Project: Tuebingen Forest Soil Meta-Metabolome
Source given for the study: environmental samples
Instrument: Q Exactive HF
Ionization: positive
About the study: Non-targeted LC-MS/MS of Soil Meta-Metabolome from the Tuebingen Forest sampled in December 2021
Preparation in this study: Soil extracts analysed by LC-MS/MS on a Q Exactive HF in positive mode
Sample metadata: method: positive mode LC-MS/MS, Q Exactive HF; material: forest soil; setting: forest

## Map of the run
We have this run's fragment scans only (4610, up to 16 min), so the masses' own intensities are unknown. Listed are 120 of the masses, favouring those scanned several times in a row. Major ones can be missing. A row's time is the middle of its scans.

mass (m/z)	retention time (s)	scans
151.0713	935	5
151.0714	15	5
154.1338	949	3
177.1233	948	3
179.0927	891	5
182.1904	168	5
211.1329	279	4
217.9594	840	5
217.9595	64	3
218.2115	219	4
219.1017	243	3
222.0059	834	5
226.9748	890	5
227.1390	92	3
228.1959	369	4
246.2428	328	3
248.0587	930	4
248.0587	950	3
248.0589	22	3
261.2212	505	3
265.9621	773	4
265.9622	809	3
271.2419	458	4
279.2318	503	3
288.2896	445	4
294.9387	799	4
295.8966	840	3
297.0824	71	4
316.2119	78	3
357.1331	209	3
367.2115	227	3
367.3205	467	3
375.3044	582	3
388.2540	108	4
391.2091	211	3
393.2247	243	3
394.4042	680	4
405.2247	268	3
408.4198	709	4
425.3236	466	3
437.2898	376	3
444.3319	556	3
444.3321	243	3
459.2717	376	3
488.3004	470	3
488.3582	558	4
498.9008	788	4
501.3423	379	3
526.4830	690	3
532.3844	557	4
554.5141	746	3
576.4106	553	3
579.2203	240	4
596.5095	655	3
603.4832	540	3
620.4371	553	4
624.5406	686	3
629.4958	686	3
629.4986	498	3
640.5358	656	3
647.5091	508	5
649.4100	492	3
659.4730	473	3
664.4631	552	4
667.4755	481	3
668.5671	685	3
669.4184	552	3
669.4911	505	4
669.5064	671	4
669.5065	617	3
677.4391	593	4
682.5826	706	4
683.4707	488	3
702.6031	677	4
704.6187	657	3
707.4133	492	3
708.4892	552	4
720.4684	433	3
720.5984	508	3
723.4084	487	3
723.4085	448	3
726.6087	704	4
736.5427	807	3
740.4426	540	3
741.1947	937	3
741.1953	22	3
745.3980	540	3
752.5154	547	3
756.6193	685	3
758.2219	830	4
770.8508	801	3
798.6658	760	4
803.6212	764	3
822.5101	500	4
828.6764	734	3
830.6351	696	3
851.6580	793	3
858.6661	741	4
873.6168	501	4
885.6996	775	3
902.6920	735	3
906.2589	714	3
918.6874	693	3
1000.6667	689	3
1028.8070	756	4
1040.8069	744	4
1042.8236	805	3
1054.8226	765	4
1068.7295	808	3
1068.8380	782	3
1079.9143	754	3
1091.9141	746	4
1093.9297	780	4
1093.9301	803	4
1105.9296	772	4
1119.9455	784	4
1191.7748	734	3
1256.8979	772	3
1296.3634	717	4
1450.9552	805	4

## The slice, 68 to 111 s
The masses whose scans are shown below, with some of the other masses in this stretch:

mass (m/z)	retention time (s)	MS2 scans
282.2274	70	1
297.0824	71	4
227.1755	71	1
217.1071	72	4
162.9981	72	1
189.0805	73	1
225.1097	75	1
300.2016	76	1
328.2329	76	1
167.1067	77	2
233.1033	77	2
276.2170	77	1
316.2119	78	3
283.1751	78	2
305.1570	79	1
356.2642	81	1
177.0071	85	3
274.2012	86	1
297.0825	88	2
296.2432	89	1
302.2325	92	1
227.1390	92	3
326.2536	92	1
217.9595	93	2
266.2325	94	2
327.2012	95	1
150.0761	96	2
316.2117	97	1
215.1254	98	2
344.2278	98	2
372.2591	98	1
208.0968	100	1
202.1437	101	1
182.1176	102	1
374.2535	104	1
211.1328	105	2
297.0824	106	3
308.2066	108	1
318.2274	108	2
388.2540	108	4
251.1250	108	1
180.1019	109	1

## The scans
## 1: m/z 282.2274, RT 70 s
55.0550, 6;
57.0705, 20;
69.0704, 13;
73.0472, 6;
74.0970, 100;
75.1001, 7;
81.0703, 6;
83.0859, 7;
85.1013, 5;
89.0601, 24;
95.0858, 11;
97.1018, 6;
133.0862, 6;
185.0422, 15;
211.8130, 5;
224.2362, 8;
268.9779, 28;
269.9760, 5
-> Tentative composition C13H32NO5+. This ion alone may not settle the call.
Annotated peaks:
  55.0550 = C4H7+
  57.0705 = C4H9+
  69.0704 = C5H9+
  74.0970 = C4H12N+
  81.0703 = C6H9+
  83.0859 = C6H11+
  85.1013 = C6H13+
  89.0601 = C4H9O2+
  95.0858 = C7H11+
  97.1018 = C7H13+

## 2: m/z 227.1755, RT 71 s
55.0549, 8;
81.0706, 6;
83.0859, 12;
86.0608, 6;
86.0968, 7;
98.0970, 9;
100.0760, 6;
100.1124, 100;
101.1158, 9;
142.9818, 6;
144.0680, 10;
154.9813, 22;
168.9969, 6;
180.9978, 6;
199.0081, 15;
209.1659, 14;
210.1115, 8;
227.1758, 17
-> Composition C12H23N2O2+; not identified further.
Annotated peaks:
  55.0549 = C4H7+
  81.0706 = C6H9+
  83.0859 = C6H11+
  86.0608 = C4H8NO+
  86.0968 = C5H12N+
  98.0970 = C6H12N+
  100.0760 = C5H10NO+
  100.1124 = C6H14N+
  209.1659 = C12H21N2O+ loss of H2O
  227.1758 = C12H23N2O2+ precursor

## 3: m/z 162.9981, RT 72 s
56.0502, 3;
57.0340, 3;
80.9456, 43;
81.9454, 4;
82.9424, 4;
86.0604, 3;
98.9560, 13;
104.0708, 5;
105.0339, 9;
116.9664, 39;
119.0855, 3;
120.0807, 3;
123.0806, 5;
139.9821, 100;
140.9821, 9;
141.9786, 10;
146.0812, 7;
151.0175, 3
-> Reads as inorganic or metal-containing ion.

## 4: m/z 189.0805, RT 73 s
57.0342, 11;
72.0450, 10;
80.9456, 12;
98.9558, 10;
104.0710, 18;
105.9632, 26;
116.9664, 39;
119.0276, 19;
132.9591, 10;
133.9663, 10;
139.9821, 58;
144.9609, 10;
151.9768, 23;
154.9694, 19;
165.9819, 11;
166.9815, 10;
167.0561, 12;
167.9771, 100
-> Tentative composition C6H13N4OS+. The call may need more than this one scan. Much of the strong signal is not assigned to this ion.

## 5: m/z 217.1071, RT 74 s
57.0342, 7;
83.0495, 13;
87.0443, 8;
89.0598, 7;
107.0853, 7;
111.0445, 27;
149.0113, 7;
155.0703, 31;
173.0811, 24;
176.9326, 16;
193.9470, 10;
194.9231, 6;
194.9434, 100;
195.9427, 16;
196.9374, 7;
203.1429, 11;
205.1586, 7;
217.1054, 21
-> Tentative composition C10H17O5+. This ion alone may not settle the call. Much of the strong signal is not assigned to this ion.

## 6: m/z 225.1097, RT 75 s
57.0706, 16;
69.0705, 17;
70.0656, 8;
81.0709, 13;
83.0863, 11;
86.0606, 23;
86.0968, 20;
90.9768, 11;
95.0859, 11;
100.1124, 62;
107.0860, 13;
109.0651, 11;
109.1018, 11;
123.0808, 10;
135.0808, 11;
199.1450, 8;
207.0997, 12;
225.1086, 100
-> Precursor loses H2O to 207.0997. Small ions: 95.0859 C7H11+, 86.0968 C5H12N+, 86.0606 C4H8NO+, 70.0656 C4H8N+. Often a marker: 86.0968 (leucine or isoleucine immonium); isomers are possible.

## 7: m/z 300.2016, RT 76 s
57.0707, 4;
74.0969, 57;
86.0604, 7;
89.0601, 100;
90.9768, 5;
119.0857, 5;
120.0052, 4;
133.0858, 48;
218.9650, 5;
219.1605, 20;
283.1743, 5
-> Composition C12H30NO7+; not identified further. Class: Organooxygen compounds.
Annotated peaks:
  89.0601 = C4H9O2+
  119.0857 = C9H11+

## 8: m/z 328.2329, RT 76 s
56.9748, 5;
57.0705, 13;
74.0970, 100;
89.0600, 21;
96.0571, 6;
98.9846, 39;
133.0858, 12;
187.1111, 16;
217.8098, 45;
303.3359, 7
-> Composition C14H34NO7+; not identified further. Class: Organooxygen compounds. A better scan would help confirm this.
Annotated peaks:
  57.0705 = C4H9+
  89.0600 = C4H9O2+

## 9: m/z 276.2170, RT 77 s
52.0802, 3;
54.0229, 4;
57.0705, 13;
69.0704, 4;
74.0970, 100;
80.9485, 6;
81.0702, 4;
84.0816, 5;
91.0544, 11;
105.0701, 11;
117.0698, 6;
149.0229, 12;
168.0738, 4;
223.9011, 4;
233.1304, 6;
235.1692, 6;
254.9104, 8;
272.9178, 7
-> Tentative composition C14H30NO4+.
Annotated peaks:
  57.0705 = C4H9+
  69.0704 = C5H9+
  74.0970 = C4H12N+
  81.0702 = C6H9+
  84.0816 = C5H10N+
  91.0544 = C7H7+
  105.0701 = C8H9+
  117.0698 = C9H9+

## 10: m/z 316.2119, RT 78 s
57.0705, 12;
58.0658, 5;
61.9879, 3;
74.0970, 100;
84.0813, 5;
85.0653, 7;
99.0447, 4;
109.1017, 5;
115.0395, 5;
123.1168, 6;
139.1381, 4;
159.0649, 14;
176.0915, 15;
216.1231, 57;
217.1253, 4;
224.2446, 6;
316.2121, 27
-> C16H30NO5+; most likely C16H29NO5 as [M+H]+. No structure assigned.
Possible structures for C16H29NO5 [M+H]+ (probability):
  COC(=O)CCC(=O)OCCN1C(C)(C)CC(O)CC1(C)C: 45%
  C=C(CC(=O)OC)OOCCN1C(C)(C)CC(O)CC1(C)C: 14%
  CC1(C)CC(O)CC(C)(C)N1CCOC(=O)CCCC(=O)O (in silico): 3%
  none of these: 38%
Annotated peaks:
  57.0705 = C4H9+
  58.0658 = C3H8N+
  74.0970 = C4H12N+
  84.0813 = C5H10N+
  85.0653 = C5H9O+
  99.0447 = C5H7O2+
  109.1017 = C8H13+
  115.0395 = C5H7O3+
  159.0649 = C7H11O4+
  176.0915 = C7H14NO4+
  216.1231 = C10H18NO4+
  316.2121 = C16H30NO5+ precursor

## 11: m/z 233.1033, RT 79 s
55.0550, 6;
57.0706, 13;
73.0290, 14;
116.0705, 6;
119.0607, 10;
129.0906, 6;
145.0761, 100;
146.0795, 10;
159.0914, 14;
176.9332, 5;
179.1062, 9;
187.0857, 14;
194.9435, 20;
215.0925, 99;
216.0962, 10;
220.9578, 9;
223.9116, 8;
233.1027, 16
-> C11H13N4O2+; most likely C11H12N4O2 as [M+H]+. No structure assigned.
Possible structures for C11H12N4O2 [M+H]+ (probability):
  3-[1-(4-aminophenyl)triazol-4-yl]propanoic acid, Nc1ccc(-n2cc(CCC(=O)O)nn2)cc1: 10%
  none of these: 90%
Annotated peaks:
  55.0550 = C4H7+
  57.0706 = C4H9+
  73.0290 = C3H5O2+
  116.0705 = C5H10NO2+
  119.0607 = C7H7N2+
  145.0761 = C9H9N2+ loss of C2H4N2O2
  159.0914 = C10H11N2+ loss of CH2N2O2
  215.0925 = C11H11N4O+ loss of H2O
  233.1027 = C11H13N4O2+ precursor

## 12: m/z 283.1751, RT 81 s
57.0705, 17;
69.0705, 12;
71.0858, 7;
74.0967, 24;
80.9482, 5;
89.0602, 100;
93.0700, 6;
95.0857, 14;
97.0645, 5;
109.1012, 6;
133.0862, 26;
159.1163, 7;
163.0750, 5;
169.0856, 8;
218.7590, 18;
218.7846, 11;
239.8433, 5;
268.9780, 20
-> C12H27O7+; most likely C12H26O7 as [M+H]+. No structure assigned. Class: Organooxygen compounds.
Possible structures for C12H26O7 [M+H]+ (probability):
  Hexaethylene glycol, OCCOCCOCCOCCOCCOCCO: 43%
  none of these: 57%
Annotated peaks:
  57.0705 = C4H9+
  69.0705 = C5H9+
  71.0858 = C5H11+
  89.0602 = C4H9O2+
  93.0700 = C7H9+
  95.0857 = C7H11+
  97.0645 = C6H9O+
  109.1012 = C8H13+
  169.0856 = C9H13O3+

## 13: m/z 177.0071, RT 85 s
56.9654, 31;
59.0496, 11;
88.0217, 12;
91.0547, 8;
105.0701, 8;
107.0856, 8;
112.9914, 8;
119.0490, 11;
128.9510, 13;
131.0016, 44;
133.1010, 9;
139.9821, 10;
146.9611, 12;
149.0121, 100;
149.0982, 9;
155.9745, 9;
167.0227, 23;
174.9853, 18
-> Probably not a sample metabolite as such: calcium adduct ion, CaC4H9O5+. A better scan would help confirm this.

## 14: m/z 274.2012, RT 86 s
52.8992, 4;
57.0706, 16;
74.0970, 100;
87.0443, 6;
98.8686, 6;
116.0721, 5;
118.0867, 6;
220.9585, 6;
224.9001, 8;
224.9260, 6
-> Composition C14H28NO4+; not identified further.
Possible structures for C14H27NO4 [M+H]+ (probability):
  CCCCN(C(=O)OC(C)(C)C)C(=O)OC(C)(C)C: 11%
  none of these: 89%
Annotated peaks:
  57.0706 = C4H9+
  74.0970 = C4H12N+
  87.0443 = C4H7O2+
  118.0867 = C5H12NO2+

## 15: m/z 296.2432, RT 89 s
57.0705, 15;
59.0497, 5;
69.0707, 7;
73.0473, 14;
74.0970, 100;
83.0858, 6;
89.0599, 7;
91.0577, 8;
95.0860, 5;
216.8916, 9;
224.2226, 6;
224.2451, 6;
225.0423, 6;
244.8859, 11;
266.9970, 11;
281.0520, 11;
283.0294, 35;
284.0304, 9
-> Tentative composition C14H34NO5+. This ion alone may not settle the call.
Annotated peaks:
  57.0705 = C4H9+
  59.0497 = C3H7O+
  69.0707 = C5H9+
  74.0970 = C4H12N+
  83.0858 = C6H11+
  89.0599 = C4H9O2+
  95.0860 = C7H11+

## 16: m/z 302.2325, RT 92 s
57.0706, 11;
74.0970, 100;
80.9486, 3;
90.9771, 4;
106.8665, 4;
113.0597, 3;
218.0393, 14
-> Composition C16H32NO4+; not identified further.
Annotated peaks:
  57.0706 = C4H9+
  74.0970 = C4H12N+

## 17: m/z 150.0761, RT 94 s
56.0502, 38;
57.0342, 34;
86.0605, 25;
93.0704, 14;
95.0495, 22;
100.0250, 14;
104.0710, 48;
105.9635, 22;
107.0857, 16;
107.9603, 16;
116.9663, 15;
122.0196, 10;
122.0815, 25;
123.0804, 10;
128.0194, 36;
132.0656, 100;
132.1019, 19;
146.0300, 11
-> C5H12NO4+; most likely C5H11NO4 as [M+H]+. No structure assigned.
Annotated peaks:
  56.0502 = C3H6N+ loss of C2H6O4
  57.0342 = C3H5O+ loss of C2H7NO3
  86.0605 = C4H8NO+ loss of CH2O2 + H2O
  104.0710 = C4H10NO2+ loss of CH2O2
  122.0815 = C4H12NO3+ loss of CO
  132.0656 = C5H10NO3+ loss of H2O

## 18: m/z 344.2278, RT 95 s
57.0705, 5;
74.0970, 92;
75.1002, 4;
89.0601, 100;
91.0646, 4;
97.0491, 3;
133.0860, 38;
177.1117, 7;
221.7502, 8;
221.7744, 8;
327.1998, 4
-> Composition C14H34NO8+; not identified further. Class: Organooxygen compounds.
Annotated peaks:
  57.0705 = C4H9+
  89.0601 = C4H9O2+
  177.1117 = C8H17O4+

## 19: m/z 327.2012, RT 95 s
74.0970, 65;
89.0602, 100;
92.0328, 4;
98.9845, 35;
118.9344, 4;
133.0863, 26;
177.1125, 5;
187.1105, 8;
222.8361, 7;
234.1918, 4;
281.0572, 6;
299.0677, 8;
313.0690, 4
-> [M+H]+ of C14H30O8, probably heptaethylene glycol, OCCOCCOCCOCCOCCOCCOCCO. Class: Organooxygen compounds. A better scan would help confirm this.
Possible structures for C14H30O8 [M+H]+ (probability):
  heptaethylene glycol, OCCOCCOCCOCCOCCOCCOCCO: 89%
  none of these: 11%
Annotated peaks:
  89.0602 = C4H9O2+
  177.1125 = C8H17O4+

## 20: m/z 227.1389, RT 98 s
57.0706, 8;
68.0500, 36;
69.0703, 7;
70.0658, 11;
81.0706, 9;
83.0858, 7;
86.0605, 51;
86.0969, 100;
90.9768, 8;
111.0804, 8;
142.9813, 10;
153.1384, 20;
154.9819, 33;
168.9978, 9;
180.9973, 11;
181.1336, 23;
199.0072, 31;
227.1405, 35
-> C11H19N2O3+; most likely C11H18N2O3 as [M+H]+. No structure assigned. Class: Carboxylic acids and derivatives.
Annotated peaks:
  57.0706 = C4H9+
  68.0500 = C4H6N+
  69.0703 = C5H9+
  70.0658 = C4H8N+
  81.0706 = C6H9+
  83.0858 = C6H11+
  86.0605 = C4H8NO+
  86.0969 = C5H12N+
  111.0804 = C7H11O+
  153.1384 = C9H17N2+ loss of C2H2O3
  181.1336 = C10H17N2O+ loss of CH2O2
  227.1405 = C11H19N2O3+ precursor

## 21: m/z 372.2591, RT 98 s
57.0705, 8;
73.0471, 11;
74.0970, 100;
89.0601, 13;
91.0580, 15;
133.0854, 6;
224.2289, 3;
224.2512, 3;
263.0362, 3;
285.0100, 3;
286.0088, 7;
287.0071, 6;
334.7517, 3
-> Composition C16H38NO8+; not identified further. Class: Organooxygen compounds. A better scan would help confirm this.
Annotated peaks:
  57.0705 = C4H9+
  89.0601 = C4H9O2+

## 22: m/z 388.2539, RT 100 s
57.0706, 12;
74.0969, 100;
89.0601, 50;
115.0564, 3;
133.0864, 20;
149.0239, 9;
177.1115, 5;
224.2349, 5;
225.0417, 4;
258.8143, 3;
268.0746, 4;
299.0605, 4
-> Composition C16H38NO9+; not identified further. Class: Organooxygen compounds.
Annotated peaks:
  57.0706 = C4H9+
  89.0601 = C4H9O2+
  149.0239 = C8H5O3+
  177.1115 = C8H17O4+

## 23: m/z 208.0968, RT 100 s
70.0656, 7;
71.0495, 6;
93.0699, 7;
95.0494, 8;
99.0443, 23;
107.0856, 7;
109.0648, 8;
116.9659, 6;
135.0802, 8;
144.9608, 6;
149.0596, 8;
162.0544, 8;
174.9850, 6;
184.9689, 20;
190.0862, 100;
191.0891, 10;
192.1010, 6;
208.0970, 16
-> Composition C11H14NO3+; not identified further.
Annotated peaks:
  70.0656 = C4H8N+
  71.0495 = C4H7O+
  93.0699 = C7H9+
  95.0494 = C6H7O+
  99.0443 = C5H7O2+
  107.0856 = C8H11+
  109.0648 = C7H9O+ loss of C4H5NO2
  135.0802 = C9H11O+ loss of C2H3NO2
  149.0596 = C9H9O2+ loss of C2H5NO
  162.0544 = C9H8NO2+ loss of C2H6O
  190.0862 = C11H12NO2+ loss of H2O
  208.0970 = C11H14NO3+ precursor

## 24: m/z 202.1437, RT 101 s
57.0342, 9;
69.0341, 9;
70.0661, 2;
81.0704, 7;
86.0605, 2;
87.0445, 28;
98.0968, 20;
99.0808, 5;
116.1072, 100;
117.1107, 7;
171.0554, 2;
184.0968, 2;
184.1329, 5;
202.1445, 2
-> Composition C10H20NO3+; not identified further.
Annotated peaks:
  57.0342 = C3H5O+
  69.0341 = C4H5O+
  81.0704 = C6H9+
  87.0445 = C4H7O2+
  98.0968 = C6H12N+
  99.0808 = C6H11O+
  116.1072 = C6H14NO+ loss of C4H6O2
  184.1329 = C10H18NO2+ loss of H2O
  202.1445 = C10H20NO3+ precursor

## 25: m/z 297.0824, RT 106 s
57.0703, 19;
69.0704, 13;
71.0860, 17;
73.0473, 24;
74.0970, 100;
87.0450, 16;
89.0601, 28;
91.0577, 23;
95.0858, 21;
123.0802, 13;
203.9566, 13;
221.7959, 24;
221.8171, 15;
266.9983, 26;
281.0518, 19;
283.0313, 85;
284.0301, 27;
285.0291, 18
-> Small ions: 123.0802 C8H11O+, 95.0858 C7H11+, 89.0601 C4H9O2+, 74.0970 C4H12N+, 71.0860 C5H11+, 69.0704 C5H9+, 57.0703 C4H9+. Often a marker: 89.0601 (polyethylene glycol unit); isomers are possible.

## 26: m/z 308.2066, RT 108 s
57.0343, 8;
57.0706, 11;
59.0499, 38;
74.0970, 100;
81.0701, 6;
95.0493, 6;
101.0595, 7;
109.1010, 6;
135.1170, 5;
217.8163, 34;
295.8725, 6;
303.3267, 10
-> Tentative composition C14H30NO6+.
Possible structures for C14H29NO6 [M+H]+ (probability):
  CCC1OC(OC)C(O)C(OCC(O)N(CC)CC)C1O: 17%
  none of these: 83%
Annotated peaks:
  57.0343 = C3H5O+
  57.0706 = C4H9+
  59.0499 = C3H7O+
  74.0970 = C4H12N+
  81.0701 = C6H9+
  95.0493 = C6H7O+
  101.0595 = C5H9O2+
  109.1010 = C8H13+

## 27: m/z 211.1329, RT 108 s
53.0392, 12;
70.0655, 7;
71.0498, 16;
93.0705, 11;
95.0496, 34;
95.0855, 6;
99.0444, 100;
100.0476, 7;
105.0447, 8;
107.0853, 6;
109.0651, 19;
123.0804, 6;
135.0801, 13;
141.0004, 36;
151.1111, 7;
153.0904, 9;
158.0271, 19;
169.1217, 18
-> Composition C12H19O3+; not identified further.
Annotated peaks:
  53.0392 = C4H5+
  71.0498 = C4H7O+
  93.0705 = C7H9+
  95.0496 = C6H7O+
  95.0855 = C7H11+
  99.0444 = C5H7O2+
  107.0853 = C8H11+
  109.0651 = C7H9O+
  123.0804 = C8H11O+ loss of C4H8O2
  135.0801 = C9H11O+ loss of C3H8O2
  151.1111 = C10H15O+ loss of C2H4O2
  153.0904 = C9H13O2+ loss of C3H6O
  169.1217 = C10H17O2+ loss of C2H2O

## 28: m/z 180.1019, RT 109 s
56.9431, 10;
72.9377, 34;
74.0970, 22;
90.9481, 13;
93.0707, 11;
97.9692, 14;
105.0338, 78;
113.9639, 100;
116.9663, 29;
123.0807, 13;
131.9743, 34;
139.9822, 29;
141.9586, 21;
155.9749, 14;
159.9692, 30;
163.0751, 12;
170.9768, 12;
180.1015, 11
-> Tentative composition C10H14NO2+. Much of the strong signal is not assigned to this ion.

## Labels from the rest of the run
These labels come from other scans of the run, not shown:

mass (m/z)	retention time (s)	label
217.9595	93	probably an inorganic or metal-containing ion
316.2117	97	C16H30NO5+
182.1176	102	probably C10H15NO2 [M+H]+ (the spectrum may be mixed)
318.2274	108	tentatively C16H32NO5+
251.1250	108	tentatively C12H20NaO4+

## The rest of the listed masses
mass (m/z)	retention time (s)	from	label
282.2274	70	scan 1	tentatively C13H32NO5+
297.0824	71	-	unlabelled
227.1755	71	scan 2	C12H23N2O2+
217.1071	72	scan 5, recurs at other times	tentatively C10H17O5+ (the spectrum may be mixed) (perhaps background, or a peak's tail)
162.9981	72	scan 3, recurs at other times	probably an inorganic or metal-containing ion (perhaps background, or a peak's tail)
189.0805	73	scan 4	tentatively C6H13N4OS+ (the spectrum may be mixed)
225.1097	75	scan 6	unlabelled
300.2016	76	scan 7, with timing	probably [M+NH4]+ of the molecule that gives 283.1751 (C12H26O7)
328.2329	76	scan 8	probably C14H34NO7+
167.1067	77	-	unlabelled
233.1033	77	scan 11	probably C11H12N4O2 [M+H]+
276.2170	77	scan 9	tentatively C14H30NO4+
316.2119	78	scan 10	probably C16H29NO5 [M+H]+
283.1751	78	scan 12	probably C12H26O7 [M+H]+
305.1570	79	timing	probably [M+Na]+ of the molecule that gives 283.1751 (C12H26O7)
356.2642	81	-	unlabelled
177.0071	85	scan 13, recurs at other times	probably a calcium adduct ion (perhaps background, or a peak's tail)
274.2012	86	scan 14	C14H28NO4+
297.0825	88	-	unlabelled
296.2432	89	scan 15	tentatively C14H34NO5+
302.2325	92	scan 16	C16H32NO4+
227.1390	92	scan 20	probably C11H18N2O3 [M+H]+
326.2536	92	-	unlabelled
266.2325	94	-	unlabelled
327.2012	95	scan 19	likely heptaethylene glycol, C14H30O8 [M+H]+, usually a lab contaminant
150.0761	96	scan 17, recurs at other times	probably C5H11NO4 [M+H]+ (perhaps background, or a peak's tail)
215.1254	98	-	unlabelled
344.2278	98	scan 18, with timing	probably [M+NH4]+ of the molecule that gives 327.2012 (likely heptaethylene glycol), usually a lab contaminant
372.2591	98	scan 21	probably C16H38NO8+
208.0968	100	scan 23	C11H14NO3+
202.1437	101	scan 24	C10H20NO3+
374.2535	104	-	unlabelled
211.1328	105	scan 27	C12H19O3+
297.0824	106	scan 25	unlabelled
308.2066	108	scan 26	tentatively C14H30NO6+
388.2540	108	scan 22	C16H38NO9+
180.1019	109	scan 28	tentatively C10H14NO2+ (the spectrum may be mixed)

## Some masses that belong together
- At 78 s, 3 masses probably come from one molecule, C12H26O7: 283.1751 [M+H]+, 305.1570 [M+Na]+ and 300.2016 [M+NH4]+.
- At 95 s, 2 masses probably come from one molecule, likely heptaethylene glycol (C14H30O8), usually a lab contaminant: 327.2012 [M+H]+ and 344.2278 [M+NH4]+.